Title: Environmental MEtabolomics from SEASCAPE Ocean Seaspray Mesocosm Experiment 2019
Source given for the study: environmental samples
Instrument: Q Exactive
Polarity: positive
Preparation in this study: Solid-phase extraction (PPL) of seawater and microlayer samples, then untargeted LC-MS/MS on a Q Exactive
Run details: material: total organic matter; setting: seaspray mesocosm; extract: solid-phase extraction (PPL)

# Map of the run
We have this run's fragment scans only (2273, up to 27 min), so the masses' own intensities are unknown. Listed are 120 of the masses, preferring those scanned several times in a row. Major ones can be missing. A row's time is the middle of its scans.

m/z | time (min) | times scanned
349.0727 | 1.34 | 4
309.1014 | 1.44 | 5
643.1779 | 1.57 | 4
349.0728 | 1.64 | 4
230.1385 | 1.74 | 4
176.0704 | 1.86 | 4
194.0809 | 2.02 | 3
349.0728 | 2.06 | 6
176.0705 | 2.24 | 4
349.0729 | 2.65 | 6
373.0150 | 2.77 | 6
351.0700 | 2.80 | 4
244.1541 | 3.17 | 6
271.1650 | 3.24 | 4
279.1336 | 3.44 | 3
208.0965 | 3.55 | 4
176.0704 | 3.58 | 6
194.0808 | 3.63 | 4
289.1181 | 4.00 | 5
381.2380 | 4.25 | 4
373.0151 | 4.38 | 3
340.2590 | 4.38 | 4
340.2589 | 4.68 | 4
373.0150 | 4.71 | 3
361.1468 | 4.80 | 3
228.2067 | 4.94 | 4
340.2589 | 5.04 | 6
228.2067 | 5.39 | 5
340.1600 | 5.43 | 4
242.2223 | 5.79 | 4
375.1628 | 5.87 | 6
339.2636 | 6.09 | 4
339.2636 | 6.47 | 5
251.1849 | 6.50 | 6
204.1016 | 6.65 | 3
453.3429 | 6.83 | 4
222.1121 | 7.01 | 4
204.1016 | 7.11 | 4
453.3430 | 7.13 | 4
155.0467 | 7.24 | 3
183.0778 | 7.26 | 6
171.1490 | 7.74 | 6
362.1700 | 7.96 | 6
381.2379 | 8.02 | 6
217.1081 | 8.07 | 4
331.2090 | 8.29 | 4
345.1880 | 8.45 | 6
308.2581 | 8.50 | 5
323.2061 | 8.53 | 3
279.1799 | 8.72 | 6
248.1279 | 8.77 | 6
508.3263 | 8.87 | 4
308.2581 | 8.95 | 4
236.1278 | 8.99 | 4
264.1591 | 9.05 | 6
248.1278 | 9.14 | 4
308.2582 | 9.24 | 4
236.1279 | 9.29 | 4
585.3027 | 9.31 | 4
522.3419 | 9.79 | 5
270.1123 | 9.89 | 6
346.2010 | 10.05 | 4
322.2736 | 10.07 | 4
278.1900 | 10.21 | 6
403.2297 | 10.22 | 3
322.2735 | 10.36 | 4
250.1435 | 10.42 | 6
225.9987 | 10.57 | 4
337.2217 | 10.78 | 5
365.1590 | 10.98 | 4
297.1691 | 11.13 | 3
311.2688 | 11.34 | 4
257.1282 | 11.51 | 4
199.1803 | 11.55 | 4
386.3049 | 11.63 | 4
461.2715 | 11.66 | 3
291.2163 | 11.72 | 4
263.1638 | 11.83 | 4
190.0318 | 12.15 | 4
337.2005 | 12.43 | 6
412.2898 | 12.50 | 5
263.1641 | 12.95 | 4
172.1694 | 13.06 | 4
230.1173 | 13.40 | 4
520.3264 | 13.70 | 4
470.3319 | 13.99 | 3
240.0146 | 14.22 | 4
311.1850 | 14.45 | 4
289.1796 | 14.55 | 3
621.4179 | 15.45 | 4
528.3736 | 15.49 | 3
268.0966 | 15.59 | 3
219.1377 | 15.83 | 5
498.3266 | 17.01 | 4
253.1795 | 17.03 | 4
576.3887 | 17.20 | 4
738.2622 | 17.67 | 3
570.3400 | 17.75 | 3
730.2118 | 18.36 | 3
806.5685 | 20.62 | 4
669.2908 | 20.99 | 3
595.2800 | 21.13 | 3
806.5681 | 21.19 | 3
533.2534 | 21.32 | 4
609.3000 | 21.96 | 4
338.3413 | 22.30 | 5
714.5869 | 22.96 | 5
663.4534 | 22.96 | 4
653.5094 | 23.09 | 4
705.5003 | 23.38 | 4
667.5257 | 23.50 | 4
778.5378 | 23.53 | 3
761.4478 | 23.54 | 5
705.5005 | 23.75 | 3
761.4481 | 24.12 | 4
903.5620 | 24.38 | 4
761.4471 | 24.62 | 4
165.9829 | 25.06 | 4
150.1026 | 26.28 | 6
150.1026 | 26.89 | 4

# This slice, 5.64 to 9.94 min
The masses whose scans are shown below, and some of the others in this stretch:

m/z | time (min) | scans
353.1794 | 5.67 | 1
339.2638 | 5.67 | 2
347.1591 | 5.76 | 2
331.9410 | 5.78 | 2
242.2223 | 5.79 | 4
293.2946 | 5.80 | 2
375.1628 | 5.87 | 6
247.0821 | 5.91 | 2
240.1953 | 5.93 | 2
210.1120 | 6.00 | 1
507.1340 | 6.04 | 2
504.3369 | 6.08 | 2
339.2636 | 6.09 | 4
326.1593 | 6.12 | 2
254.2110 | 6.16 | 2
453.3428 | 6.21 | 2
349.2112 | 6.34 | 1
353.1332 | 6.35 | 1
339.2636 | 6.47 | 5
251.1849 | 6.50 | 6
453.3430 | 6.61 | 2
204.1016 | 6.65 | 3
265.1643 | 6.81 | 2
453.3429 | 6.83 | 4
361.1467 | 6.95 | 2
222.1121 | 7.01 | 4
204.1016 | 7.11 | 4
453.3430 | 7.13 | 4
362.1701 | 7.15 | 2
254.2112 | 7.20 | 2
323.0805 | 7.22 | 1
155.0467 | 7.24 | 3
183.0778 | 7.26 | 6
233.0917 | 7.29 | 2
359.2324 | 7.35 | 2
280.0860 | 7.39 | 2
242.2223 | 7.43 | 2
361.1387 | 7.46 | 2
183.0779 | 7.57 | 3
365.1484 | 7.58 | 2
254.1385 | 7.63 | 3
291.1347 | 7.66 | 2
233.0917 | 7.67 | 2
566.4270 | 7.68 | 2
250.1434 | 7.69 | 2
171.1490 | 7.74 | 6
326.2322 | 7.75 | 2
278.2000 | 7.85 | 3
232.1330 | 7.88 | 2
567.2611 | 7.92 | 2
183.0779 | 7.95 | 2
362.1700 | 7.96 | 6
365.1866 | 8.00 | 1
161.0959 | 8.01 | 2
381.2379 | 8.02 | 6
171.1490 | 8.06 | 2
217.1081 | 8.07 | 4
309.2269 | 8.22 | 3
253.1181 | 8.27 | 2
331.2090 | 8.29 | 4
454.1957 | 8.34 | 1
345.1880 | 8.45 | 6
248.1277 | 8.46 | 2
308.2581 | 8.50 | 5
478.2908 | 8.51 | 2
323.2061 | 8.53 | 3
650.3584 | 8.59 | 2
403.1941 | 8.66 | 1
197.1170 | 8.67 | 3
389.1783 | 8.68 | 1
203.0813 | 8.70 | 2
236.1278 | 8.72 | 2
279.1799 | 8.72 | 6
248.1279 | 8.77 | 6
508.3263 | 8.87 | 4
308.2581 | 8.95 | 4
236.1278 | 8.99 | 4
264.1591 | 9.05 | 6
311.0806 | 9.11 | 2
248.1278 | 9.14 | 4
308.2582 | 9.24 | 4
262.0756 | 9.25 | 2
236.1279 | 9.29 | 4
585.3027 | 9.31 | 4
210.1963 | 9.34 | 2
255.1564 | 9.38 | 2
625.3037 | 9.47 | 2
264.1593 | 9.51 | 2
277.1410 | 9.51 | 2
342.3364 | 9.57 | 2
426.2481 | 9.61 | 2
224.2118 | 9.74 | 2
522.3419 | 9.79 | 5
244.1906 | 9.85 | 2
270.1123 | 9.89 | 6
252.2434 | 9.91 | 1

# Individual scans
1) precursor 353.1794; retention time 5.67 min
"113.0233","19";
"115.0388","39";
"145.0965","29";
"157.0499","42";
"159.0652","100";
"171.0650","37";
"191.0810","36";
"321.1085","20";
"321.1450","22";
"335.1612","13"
By mass alone: 171.0650 C8H11O4+, 159.0652 C7H11O4+, 145.0965 C6H13N2O2+, 115.0388 C5H7O3+, 113.0233 C5H5O3+. No formula scored well. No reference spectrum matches.

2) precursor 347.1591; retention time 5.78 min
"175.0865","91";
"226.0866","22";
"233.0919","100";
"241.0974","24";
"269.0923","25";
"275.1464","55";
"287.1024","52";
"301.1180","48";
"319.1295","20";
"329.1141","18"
Likely calcium adduct ion: CaC12H27N4O5+. Estimated probability 0.54.

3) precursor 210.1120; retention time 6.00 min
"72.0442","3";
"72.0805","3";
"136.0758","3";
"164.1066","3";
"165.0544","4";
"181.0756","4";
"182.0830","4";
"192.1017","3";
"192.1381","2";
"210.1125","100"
Likely formula C11H15NO3 ([M+H]+, ion C11H16NO3+). Estimated probability 0.85.
Annotated peaks: 72.0442 = C3H6NO+; 72.0805 = C4H10N+; 136.0758 = C8H10NO+; 164.1066 = C10H14NO+; 165.0544 = C9H9O3+; 192.1017 = C11H14NO2+; 210.1125 = C11H16NO3+ (precursor)
Candidates for C11H15NO3 [M+H]+, with the chance of each: p-Lactophenetide, CCOc1ccc(NC(=O)C(C)O)cc1 12%; none of these 88%

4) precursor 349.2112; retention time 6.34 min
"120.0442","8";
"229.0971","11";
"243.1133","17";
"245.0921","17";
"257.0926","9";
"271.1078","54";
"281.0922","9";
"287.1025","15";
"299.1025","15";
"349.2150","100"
Likely metal adduct ion. Estimated probability 0.53.

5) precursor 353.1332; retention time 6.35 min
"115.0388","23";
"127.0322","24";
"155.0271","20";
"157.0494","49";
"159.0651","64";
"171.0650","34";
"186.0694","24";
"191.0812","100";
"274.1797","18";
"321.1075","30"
Mass differences fit CH4O to 321.1075, C6H10O5 to 191.0812. By mass alone: 171.0650 C8H11O4+, 159.0651 C7H11O4+, 157.0494 C7H9O4+, 115.0388 C5H7O3+. No formula scored well. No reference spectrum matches.

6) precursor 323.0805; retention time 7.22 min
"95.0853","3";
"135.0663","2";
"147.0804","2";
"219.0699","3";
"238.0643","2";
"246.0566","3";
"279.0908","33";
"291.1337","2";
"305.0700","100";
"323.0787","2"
Ion formula probably C13H15N4O4S+. Estimated probability 0.64.
Annotated peaks: 279.0908 = C12H15N4O2S+; 305.0700 = C13H13N4O3S+; 323.0787 = C13H15N4O4S+ (precursor)

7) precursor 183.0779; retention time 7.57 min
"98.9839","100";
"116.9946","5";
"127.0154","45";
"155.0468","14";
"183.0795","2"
Best structure, with high confidence: Triethyl phosphate, CCOP(=O)(OCC)OCC (C6H15O4P, [M+H]+). Estimated probability 0.98. Class: Organic phosphoric acids and derivatives.
Annotated peaks: 98.9839 = H4O4P+; 127.0154 = C2H8O4P+; 155.0468 = C4H12O4P+; 183.0795 = C6H16O4P+ (precursor)
Candidates for C6H15O4P [M+H]+, with the chance of each: Triethyl phosphate, CCOP(=O)(OCC)OCC 98%; none of these 2%

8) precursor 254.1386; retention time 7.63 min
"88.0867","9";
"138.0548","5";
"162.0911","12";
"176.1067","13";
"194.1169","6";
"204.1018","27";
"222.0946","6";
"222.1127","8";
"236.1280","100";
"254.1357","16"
Likely formula C13H19NO4 ([M+H]+, ion C13H20NO4+). Estimated probability 0.95.
Annotated peaks: 138.0548 = C7H8NO2+; 162.0911 = C10H12NO+; 176.1067 = C11H14NO+; 194.1169 = C11H16NO2+; 204.1018 = C12H14NO2+; 222.1127 = C12H16NO3+; 236.1280 = C13H18NO3+; 254.1357 = C13H20NO4+ (precursor)

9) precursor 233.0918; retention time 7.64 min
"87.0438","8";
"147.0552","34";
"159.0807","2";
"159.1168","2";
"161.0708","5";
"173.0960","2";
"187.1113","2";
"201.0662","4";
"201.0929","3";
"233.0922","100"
Likely formula C12H12N2O3 ([M+H]+, ion C12H13N2O3+). Estimated probability 0.94.
Annotated peaks: 87.0438 = C4H7O2+; 147.0552 = C8H7N2O+; 159.0807 = C11H11O+; 161.0708 = C9H9N2O+; 201.0662 = C11H9N2O2+; 233.0922 = C12H13N2O3+ (precursor)
Candidates for C12H12N2O3 [M+H]+, with the chance of each: methyl 3-(4-oxoquinazolin-3-yl)propanoate, COC(=O)CCn1cnc2ccccc2c1=O 23%; none of these 77%

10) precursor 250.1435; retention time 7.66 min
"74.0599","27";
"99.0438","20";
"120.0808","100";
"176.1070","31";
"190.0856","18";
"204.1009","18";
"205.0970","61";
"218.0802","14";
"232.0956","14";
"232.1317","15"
Ion formula probably C14H20NO3+. Another ion of the same compound would help confirm this. Estimated probability 0.77.
Annotated peaks: 74.0599 = C3H8NO+; 99.0438 = C5H7O2+; 120.0808 = C8H10N+; 176.1070 = C11H14NO+; 190.0856 = C11H12NO2+; 204.1009 = C12H14NO2+

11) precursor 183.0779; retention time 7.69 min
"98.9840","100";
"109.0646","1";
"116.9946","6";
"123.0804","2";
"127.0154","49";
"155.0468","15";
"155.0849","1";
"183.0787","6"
Best structure, with high confidence: Triethyl phosphate, CCOP(=O)(OCC)OCC (C6H15O4P, [M+H]+). Estimated probability 0.98. Class: Organic phosphoric acids and derivatives.
Annotated peaks: 98.9840 = H4O4P+; 127.0154 = C2H8O4P+; 155.0468 = C4H12O4P+; 183.0787 = C6H16O4P+ (precursor)
Candidates for C6H15O4P [M+H]+, with the chance of each: Triethyl phosphate, CCOP(=O)(OCC)OCC 98%; none of these 2%

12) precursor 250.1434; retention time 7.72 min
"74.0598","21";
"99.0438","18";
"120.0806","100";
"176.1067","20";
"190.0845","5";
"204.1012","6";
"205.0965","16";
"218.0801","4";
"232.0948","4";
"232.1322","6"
The ion is C14H20NO3+. Estimated probability 1.00.
Annotated peaks: 74.0598 = C3H8NO+; 99.0438 = C5H7O2+; 120.0806 = C8H10N+; 176.1067 = C11H14NO+; 204.1012 = C12H14NO2+; 232.1322 = C14H18NO2+

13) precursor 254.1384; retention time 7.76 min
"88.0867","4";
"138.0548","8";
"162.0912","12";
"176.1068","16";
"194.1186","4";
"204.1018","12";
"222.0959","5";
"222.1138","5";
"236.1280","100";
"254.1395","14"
Likely formula C13H19NO4 ([M+H]+, ion C13H20NO4+). Estimated probability 0.98.
Annotated peaks: 138.0548 = C7H8NO2+; 162.0912 = C10H12NO+; 176.1068 = C11H14NO+; 204.1018 = C12H14NO2+; 236.1280 = C13H18NO3+; 254.1395 = C13H20NO4+ (precursor)

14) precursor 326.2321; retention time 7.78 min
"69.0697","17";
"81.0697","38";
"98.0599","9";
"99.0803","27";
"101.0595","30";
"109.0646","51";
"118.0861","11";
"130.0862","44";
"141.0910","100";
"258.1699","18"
The ion is C18H32NO4+. Estimated probability 0.99.
Annotated peaks: 69.0697 = C5H9+; 81.0697 = C6H9+; 98.0599 = C5H8NO+; 99.0803 = C6H11O+; 101.0595 = C5H9O2+; 109.0646 = C7H9O+; 118.0861 = C5H12NO2+; 130.0862 = C6H12NO2+; 141.0910 = C8H13O2+; 258.1699 = C13H24NO4+

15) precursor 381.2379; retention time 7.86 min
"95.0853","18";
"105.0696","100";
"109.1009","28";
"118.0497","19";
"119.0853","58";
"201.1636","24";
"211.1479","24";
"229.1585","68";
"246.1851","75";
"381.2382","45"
Best formula C20H32N2O5 as [M+H]+; not identified further.
Annotated peaks: 95.0853 = C7H11+; 105.0696 = C8H9+; 109.1009 = C8H13+; 118.0497 = C4H8NO3+; 119.0853 = C9H11+; 201.1636 = C15H21+; 229.1585 = C16H21O+; 246.1851 = C16H24NO+; 381.2382 = C20H33N2O5+ (precursor)

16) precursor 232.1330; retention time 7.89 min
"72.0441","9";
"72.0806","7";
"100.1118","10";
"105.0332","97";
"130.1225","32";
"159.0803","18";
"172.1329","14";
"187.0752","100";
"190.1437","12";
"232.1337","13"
The ion is C14H18NO2+. Estimated probability 0.99.
Annotated peaks: 72.0441 = C3H6NO+; 72.0806 = C4H10N+; 100.1118 = C6H14N+; 105.0332 = C7H5O+; 159.0803 = C11H11O+; 187.0752 = C12H11O2+; 232.1337 = C14H18NO2+ (precursor)

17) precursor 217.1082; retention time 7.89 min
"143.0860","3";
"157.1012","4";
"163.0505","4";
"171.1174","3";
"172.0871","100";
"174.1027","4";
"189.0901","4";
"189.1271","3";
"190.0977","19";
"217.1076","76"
Likely formula C11H12N4O ([M+H]+, ion C11H13N4O+). Estimated probability 0.93.
Annotated peaks: 172.0871 = C10H10N3+; 190.0977 = C10H12N3O+; 217.1076 = C11H13N4O+ (precursor)

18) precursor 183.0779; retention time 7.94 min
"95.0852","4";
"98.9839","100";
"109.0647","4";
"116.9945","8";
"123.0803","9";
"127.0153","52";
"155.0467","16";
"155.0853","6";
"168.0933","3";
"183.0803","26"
The ion is C11H12NaO+. Another ion of the same compound would help confirm this. Estimated probability 0.96.
Annotated peaks: 123.0803 = C8H11O+; 127.0153 = C7H4NaO+; 155.0467 = C9H8NaO+

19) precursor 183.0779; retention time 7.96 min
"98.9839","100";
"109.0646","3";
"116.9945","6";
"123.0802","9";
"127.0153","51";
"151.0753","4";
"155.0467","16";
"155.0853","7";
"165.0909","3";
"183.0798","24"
The ion is C11H12NaO+. Another ion of the same compound would help confirm this. Estimated probability 0.98.
Annotated peaks: 123.0802 = C8H11O+; 127.0153 = C7H4NaO+; 155.0467 = C9H8NaO+; 183.0798 = C11H12NaO+ (precursor)

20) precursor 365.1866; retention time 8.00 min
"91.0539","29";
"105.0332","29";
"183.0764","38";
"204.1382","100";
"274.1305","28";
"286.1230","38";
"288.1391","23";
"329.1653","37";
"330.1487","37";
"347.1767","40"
Mass differences fit H2O to 347.1767, H2O + NH3 to 330.1487, 2 H2O to 329.1653. By mass alone: 91.0539 C7H7+. No formula scored well. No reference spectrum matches.

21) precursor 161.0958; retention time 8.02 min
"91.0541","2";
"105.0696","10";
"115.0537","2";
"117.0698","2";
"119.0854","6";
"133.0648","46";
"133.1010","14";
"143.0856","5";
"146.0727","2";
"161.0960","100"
The ion is C11H13O+. Estimated probability 1.00.
Annotated peaks: 91.0541 = C7H7+; 105.0696 = C8H9+; 117.0698 = C9H9+; 119.0854 = C9H11+; 133.0648 = C9H9O+; 133.1010 = C10H13+; 143.0856 = C11H11+; 161.0960 = C11H13O+ (precursor)

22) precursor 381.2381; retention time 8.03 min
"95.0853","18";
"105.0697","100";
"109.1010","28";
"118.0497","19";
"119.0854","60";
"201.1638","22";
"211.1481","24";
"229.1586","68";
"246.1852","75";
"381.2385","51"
Precursor ion composition C20H33N2O5+; no structure assigned.
Annotated peaks: 95.0853 = C7H11+; 105.0697 = C8H9+; 109.1010 = C8H13+; 118.0497 = C4H8NO3+; 119.0854 = C9H11+; 201.1638 = C15H21+; 229.1586 = C16H21O+; 246.1852 = C16H24NO+; 381.2385 = C20H33N2O5+ (precursor)

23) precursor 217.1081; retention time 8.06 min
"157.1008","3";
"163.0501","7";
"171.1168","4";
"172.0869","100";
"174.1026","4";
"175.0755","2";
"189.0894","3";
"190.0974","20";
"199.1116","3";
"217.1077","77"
Likely formula C11H12N4O ([M+H]+, ion C11H13N4O+). Estimated probability 0.93.
Annotated peaks: 172.0869 = C10H10N3+; 190.0974 = C10H12N3O+; 217.1077 = C11H13N4O+ (precursor)

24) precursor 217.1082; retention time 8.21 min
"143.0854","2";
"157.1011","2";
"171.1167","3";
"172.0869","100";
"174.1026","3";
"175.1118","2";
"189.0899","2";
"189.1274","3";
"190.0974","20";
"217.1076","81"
Likely formula C11H12N4O ([M+H]+, ion C11H13N4O+). Estimated probability 0.94.
Annotated peaks: 172.0869 = C10H10N3+; 190.0974 = C10H12N3O+; 217.1076 = C11H13N4O+ (precursor)

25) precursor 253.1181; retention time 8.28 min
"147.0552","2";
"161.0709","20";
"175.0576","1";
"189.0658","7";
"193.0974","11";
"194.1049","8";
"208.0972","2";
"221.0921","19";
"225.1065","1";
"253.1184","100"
Likely formula C12H16N2O4 ([M+H]+, ion C12H17N2O4+). Estimated probability 0.97.
Annotated peaks: 147.0552 = C8H7N2O+; 161.0709 = C9H9N2O+; 189.0658 = C10H9N2O2+; 193.0974 = C10H13N2O2+; 194.1049 = C10H14N2O2+•; 208.0972 = C11H14NO3+; 221.0921 = C11H13N2O3+; 253.1184 = C12H17N2O4+ (precursor)
Candidates for C12H16N2O4 [M+H]+, with the chance of each: methyl 3-[5-(3-methoxy-3-oxopropyl)pyrazin-2-yl]propanoate, COC(=O)CCc1cnc(CCC(=O)OC)cn1 11%; none of these 89%

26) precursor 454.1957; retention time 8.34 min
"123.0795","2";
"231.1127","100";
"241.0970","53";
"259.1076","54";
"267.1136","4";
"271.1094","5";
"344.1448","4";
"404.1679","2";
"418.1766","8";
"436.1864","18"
Mass differences fit H2O to 436.1864. No formula scored well. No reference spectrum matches.

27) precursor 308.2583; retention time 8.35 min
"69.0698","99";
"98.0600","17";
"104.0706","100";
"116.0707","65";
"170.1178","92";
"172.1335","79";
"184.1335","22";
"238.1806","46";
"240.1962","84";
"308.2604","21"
The ion is C19H34NO2+. Estimated probability 1.00.
Annotated peaks: 69.0698 = C5H9+; 98.0600 = C5H8NO+; 104.0706 = C4H10NO2+; 116.0707 = C5H10NO2+; 170.1178 = C9H16NO2+; 172.1335 = C9H18NO2+; 184.1335 = C10H18NO2+; 238.1806 = C14H24NO2+; 240.1962 = C14H26NO2+; 308.2604 = C19H34NO2+ (precursor)

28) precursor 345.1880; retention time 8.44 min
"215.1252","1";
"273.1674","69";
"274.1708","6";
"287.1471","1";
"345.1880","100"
Likely formula C15H30O7 ([M+Na]+, ion C15H30NaO7+). Estimated probability 0.98.
Annotated peaks: 273.1674 = C12H26NaO5+; 345.1880 = C15H30NaO7+ (precursor)
Candidates for C15H30O7 [M+Na]+, with the chance of each: CC(O)COC(C)COC(C)COC(C)COCCC(=O)O 22%; CC(O)COC(C)COC(C)COC(C)COC(C)C(=O)O (in silico) 12%; CCCCOCCOCCOCCOCCOCCC(=O)O 7%; none of these 59%

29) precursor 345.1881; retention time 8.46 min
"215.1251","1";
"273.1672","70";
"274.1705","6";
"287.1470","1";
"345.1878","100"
Likely formula C15H30O7 ([M+Na]+, ion C15H30NaO7+). Estimated probability 0.98.
Annotated peaks: 273.1672 = C12H26NaO5+; 345.1878 = C15H30NaO7+ (precursor)
Candidates for C15H30O7 [M+Na]+, with the chance of each: CC(O)COC(C)COC(C)COC(C)COCCC(=O)O 22%; CC(O)COC(C)COC(C)COC(C)COC(C)C(=O)O (in silico) 12%; CCCCOCCOCCOCCOCCOCCC(=O)O 7%; none of these 59%

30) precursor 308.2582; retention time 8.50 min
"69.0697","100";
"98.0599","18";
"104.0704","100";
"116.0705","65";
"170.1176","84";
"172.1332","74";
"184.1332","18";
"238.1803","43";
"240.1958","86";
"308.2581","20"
The ion is C19H34NO2+. Estimated probability 1.00.
Annotated peaks: 69.0697 = C5H9+; 98.0599 = C5H8NO+; 104.0704 = C4H10NO2+; 116.0705 = C5H10NO2+; 170.1176 = C9H16NO2+; 172.1332 = C9H18NO2+; 184.1332 = C10H18NO2+; 238.1803 = C14H24NO2+; 240.1958 = C14H26NO2+; 308.2581 = C19H34NO2+ (precursor)

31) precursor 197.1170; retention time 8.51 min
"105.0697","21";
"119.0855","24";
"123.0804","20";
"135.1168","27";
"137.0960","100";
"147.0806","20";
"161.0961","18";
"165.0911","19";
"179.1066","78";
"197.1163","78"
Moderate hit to Loliolide, CC1(C)CC(O)CC2(C)OC(=O)C=C12; C11H16O3 as [M+H]+. The formula is firmer than the structure.
Annotated peaks: 105.0697 = C8H9+; 119.0855 = C9H11+; 123.0804 = C8H11O+; 135.1168 = C10H15+; 137.0960 = C9H13O+; 161.0961 = C11H13O+; 179.1066 = C11H15O2+; 197.1163 = C11H17O3+ (precursor)

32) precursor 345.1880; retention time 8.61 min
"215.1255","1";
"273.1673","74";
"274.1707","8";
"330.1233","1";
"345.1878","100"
Likely formula C15H30O7 ([M+Na]+, ion C15H30NaO7+). Estimated probability 0.98.
Annotated peaks: 273.1673 = C12H26NaO5+; 345.1878 = C15H30NaO7+ (precursor)
Candidates for C15H30O7 [M+Na]+, with the chance of each: CC(O)COC(C)COC(C)COC(C)COCCC(=O)O 22%; CC(O)COC(C)COC(C)COC(C)COC(C)C(=O)O (in silico) 12%; CCCCOCCOCCOCCOCCOCCC(=O)O 7%; none of these 59%

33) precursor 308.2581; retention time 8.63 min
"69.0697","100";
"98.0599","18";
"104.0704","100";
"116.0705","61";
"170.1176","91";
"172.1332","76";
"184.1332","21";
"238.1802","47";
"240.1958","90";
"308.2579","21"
The ion is C19H34NO2+. Estimated probability 1.00.
Annotated peaks: 69.0697 = C5H9+; 98.0599 = C5H8NO+; 104.0704 = C4H10NO2+; 116.0705 = C5H10NO2+; 170.1176 = C9H16NO2+; 172.1332 = C9H18NO2+; 184.1332 = C10H18NO2+; 238.1802 = C14H24NO2+; 240.1958 = C14H26NO2+; 308.2579 = C19H34NO2+ (precursor)

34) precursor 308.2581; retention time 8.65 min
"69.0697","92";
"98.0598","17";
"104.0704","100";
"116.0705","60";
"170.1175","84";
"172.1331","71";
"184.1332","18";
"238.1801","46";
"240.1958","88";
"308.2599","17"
The ion is C19H34NO2+. Estimated probability 1.00.
Annotated peaks: 69.0697 = C5H9+; 98.0598 = C5H8NO+; 104.0704 = C4H10NO2+; 116.0705 = C5H10NO2+; 170.1175 = C9H16NO2+; 172.1331 = C9H18NO2+; 184.1332 = C10H18NO2+; 238.1801 = C14H24NO2+; 240.1958 = C14H26NO2+; 308.2599 = C19H34NO2+ (precursor)

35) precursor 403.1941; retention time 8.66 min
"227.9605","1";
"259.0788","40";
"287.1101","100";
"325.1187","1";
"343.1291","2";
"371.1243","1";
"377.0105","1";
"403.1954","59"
Ranked ion formulas (unconfirmed): C23H31O4S+ 0.27. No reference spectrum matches.

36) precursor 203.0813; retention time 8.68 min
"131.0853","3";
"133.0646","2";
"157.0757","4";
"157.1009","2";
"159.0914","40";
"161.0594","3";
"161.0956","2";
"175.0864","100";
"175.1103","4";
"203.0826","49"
The ion is C11H11N2O2+. Estimated probability 1.00.
Annotated peaks: 159.0914 = C10H11N2+; 175.0864 = C10H11N2O+; 203.0826 = C11H11N2O2+ (precursor)

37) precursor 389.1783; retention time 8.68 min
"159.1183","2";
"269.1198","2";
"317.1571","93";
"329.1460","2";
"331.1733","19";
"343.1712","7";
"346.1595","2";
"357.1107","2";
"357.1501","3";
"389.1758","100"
Likely formula C16H30O9 ([M+Na]+, ion C16H30NaO9+). Estimated probability 0.87.
Annotated peaks: 317.1571 = C13H26NaO7+; 331.1733 = C14H28NaO7+; 343.1712 = C15H28NaO7+; 389.1758 = C16H30NaO9+ (precursor)

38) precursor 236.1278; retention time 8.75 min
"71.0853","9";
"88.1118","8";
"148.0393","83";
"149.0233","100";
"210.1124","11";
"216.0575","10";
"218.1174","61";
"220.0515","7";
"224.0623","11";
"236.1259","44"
Likely formula C13H17NO3 ([M+H]+, ion C13H18NO3+). Estimated probability 0.96. Class: Benzene and substituted derivatives.
Annotated peaks: 71.0853 = C5H11+; 88.1118 = C5H14N+; 148.0393 = C8H6NO2+; 149.0233 = C8H5O3+; 210.1124 = C11H16NO3+; 218.1174 = C13H16NO2+; 236.1259 = C13H18NO3+ (precursor)
Candidates for C13H17NO3 [M+H]+, with the chance of each: 2-(2-methylbutylcarbamoyl)benzoic acid, CCC(C)CNC(=O)c1ccccc1C(=O)O 19%; 2-(3-methylbutylcarbamoyl)benzoic acid, CC(C)CCNC(=O)c1ccccc1C(=O)O 5%; none of these 76%

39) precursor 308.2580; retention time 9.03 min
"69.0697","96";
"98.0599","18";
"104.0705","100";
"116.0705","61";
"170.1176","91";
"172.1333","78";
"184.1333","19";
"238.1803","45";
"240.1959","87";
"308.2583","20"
The ion is C19H34NO2+. Estimated probability 1.00.
Annotated peaks: 69.0697 = C5H9+; 98.0599 = C5H8NO+; 104.0705 = C4H10NO2+; 116.0705 = C5H10NO2+; 170.1176 = C9H16NO2+; 172.1333 = C9H18NO2+; 184.1333 = C10H18NO2+; 238.1803 = C14H24NO2+; 240.1959 = C14H26NO2+; 308.2583 = C19H34NO2+ (precursor)

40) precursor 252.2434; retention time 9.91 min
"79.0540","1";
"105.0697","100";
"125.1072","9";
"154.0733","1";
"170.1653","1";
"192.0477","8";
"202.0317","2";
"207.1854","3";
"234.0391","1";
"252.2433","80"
Ranked ion formulas (unconfirmed): C15H30N3+ 0.76. The first would be C15H29N3 as [M+H]+. Assuming C15H30N3+: assigned product ions: 125.1072 C7H13N2+, 105.0697 C8H9+. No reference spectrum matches.

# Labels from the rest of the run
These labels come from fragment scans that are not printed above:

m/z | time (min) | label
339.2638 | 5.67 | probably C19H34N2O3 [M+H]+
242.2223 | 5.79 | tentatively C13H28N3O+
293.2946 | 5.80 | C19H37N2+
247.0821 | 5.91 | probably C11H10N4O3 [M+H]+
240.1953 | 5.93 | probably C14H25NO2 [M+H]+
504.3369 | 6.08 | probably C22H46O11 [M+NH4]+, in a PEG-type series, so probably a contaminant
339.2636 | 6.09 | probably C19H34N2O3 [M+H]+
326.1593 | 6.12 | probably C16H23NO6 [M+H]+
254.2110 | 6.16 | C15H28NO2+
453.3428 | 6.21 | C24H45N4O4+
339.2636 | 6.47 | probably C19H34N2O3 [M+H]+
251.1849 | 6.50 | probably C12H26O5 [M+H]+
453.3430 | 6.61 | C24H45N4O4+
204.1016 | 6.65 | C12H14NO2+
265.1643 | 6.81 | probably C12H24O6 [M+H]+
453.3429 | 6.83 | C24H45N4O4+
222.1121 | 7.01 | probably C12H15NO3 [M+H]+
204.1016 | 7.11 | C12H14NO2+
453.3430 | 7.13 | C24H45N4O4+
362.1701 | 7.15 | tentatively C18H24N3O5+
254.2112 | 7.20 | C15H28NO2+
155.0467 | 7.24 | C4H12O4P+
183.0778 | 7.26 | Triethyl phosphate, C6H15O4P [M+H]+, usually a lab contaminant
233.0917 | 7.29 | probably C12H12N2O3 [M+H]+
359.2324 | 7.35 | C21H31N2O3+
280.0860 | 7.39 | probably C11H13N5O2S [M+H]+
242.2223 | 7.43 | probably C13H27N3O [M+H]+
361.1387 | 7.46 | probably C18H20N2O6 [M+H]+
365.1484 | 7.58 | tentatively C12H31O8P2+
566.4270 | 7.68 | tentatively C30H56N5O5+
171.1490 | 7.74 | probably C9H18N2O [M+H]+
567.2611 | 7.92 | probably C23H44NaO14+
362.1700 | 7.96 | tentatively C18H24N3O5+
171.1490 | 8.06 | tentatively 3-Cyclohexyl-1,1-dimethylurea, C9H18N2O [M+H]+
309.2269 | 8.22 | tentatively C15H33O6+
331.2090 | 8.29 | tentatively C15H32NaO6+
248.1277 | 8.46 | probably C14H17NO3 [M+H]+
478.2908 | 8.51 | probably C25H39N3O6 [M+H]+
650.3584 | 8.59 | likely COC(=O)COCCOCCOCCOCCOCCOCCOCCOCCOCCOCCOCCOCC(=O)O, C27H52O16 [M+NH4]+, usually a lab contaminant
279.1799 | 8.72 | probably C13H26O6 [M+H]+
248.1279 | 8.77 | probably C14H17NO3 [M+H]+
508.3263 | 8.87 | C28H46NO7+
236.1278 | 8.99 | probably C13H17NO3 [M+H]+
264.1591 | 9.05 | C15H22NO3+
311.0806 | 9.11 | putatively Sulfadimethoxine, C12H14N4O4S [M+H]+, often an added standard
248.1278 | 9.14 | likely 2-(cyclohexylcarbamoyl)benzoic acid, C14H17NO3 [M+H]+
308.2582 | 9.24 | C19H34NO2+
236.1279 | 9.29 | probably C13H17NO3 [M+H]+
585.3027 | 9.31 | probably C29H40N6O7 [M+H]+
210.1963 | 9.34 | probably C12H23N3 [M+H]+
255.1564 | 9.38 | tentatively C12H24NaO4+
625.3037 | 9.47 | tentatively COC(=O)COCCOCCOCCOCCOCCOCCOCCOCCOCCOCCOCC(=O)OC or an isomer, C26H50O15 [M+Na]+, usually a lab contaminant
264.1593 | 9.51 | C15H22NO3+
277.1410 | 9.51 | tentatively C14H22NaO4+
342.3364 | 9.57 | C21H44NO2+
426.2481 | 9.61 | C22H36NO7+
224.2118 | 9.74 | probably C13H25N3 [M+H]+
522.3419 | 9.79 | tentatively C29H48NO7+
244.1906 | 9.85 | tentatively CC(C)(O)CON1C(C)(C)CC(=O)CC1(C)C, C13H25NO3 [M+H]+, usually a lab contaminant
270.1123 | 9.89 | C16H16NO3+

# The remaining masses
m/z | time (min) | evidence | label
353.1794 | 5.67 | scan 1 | unassigned
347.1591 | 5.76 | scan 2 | probably a calcium adduct ion
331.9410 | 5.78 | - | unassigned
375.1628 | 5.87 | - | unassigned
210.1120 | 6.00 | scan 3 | probably C11H15NO3 [M+H]+
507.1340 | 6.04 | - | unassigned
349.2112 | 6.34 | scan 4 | probably a metal adduct ion
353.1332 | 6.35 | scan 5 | unassigned
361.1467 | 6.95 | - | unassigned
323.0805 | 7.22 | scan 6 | tentatively C13H15N4O4S+
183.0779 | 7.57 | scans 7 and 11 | Triethyl phosphate, C6H15O4P [M+H]+, usually a lab contaminant
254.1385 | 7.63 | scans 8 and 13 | probably C13H19NO4 [M+H]+
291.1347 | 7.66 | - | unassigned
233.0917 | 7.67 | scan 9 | probably C12H12N2O3 [M+H]+
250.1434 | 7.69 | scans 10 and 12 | tentatively C14H20NO3+
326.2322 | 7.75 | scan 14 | C18H32NO4+
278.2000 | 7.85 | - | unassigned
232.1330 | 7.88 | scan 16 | C14H18NO2+
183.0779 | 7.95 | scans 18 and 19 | probably C11H12NaO+
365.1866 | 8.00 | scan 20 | unassigned
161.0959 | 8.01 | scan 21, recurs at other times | C11H13O+ (perhaps background, or a peak's tail)
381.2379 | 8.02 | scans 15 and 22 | probably C20H32N2O5 [M+H]+
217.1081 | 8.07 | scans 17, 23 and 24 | probably C11H12N4O [M+H]+
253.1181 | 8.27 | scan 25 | probably C12H16N2O4 [M+H]+
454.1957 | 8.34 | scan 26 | unassigned
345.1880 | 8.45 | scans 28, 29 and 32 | probably C15H30O7 [M+Na]+
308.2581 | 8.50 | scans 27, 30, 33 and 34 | C19H34NO2+
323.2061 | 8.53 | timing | probably [M+H]+ of the molecule that gives 345.1880 (C15H30O7)
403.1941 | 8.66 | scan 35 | unassigned
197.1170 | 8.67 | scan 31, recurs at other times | tentatively Loliolide or an isomer, C11H16O3 [M+H]+ (perhaps background, or a peak's tail)
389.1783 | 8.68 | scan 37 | probably C16H30O9 [M+Na]+
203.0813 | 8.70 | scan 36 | C11H11N2O2+
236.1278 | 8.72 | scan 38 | probably C13H17NO3 [M+H]+
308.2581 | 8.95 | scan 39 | C19H34NO2+
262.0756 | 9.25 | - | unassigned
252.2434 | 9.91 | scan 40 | unassigned

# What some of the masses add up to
- At 8.45 min, 2 masses probably come from one molecule, C15H30O7: 345.1880 [M+Na]+ and 323.2061 [M+H]+.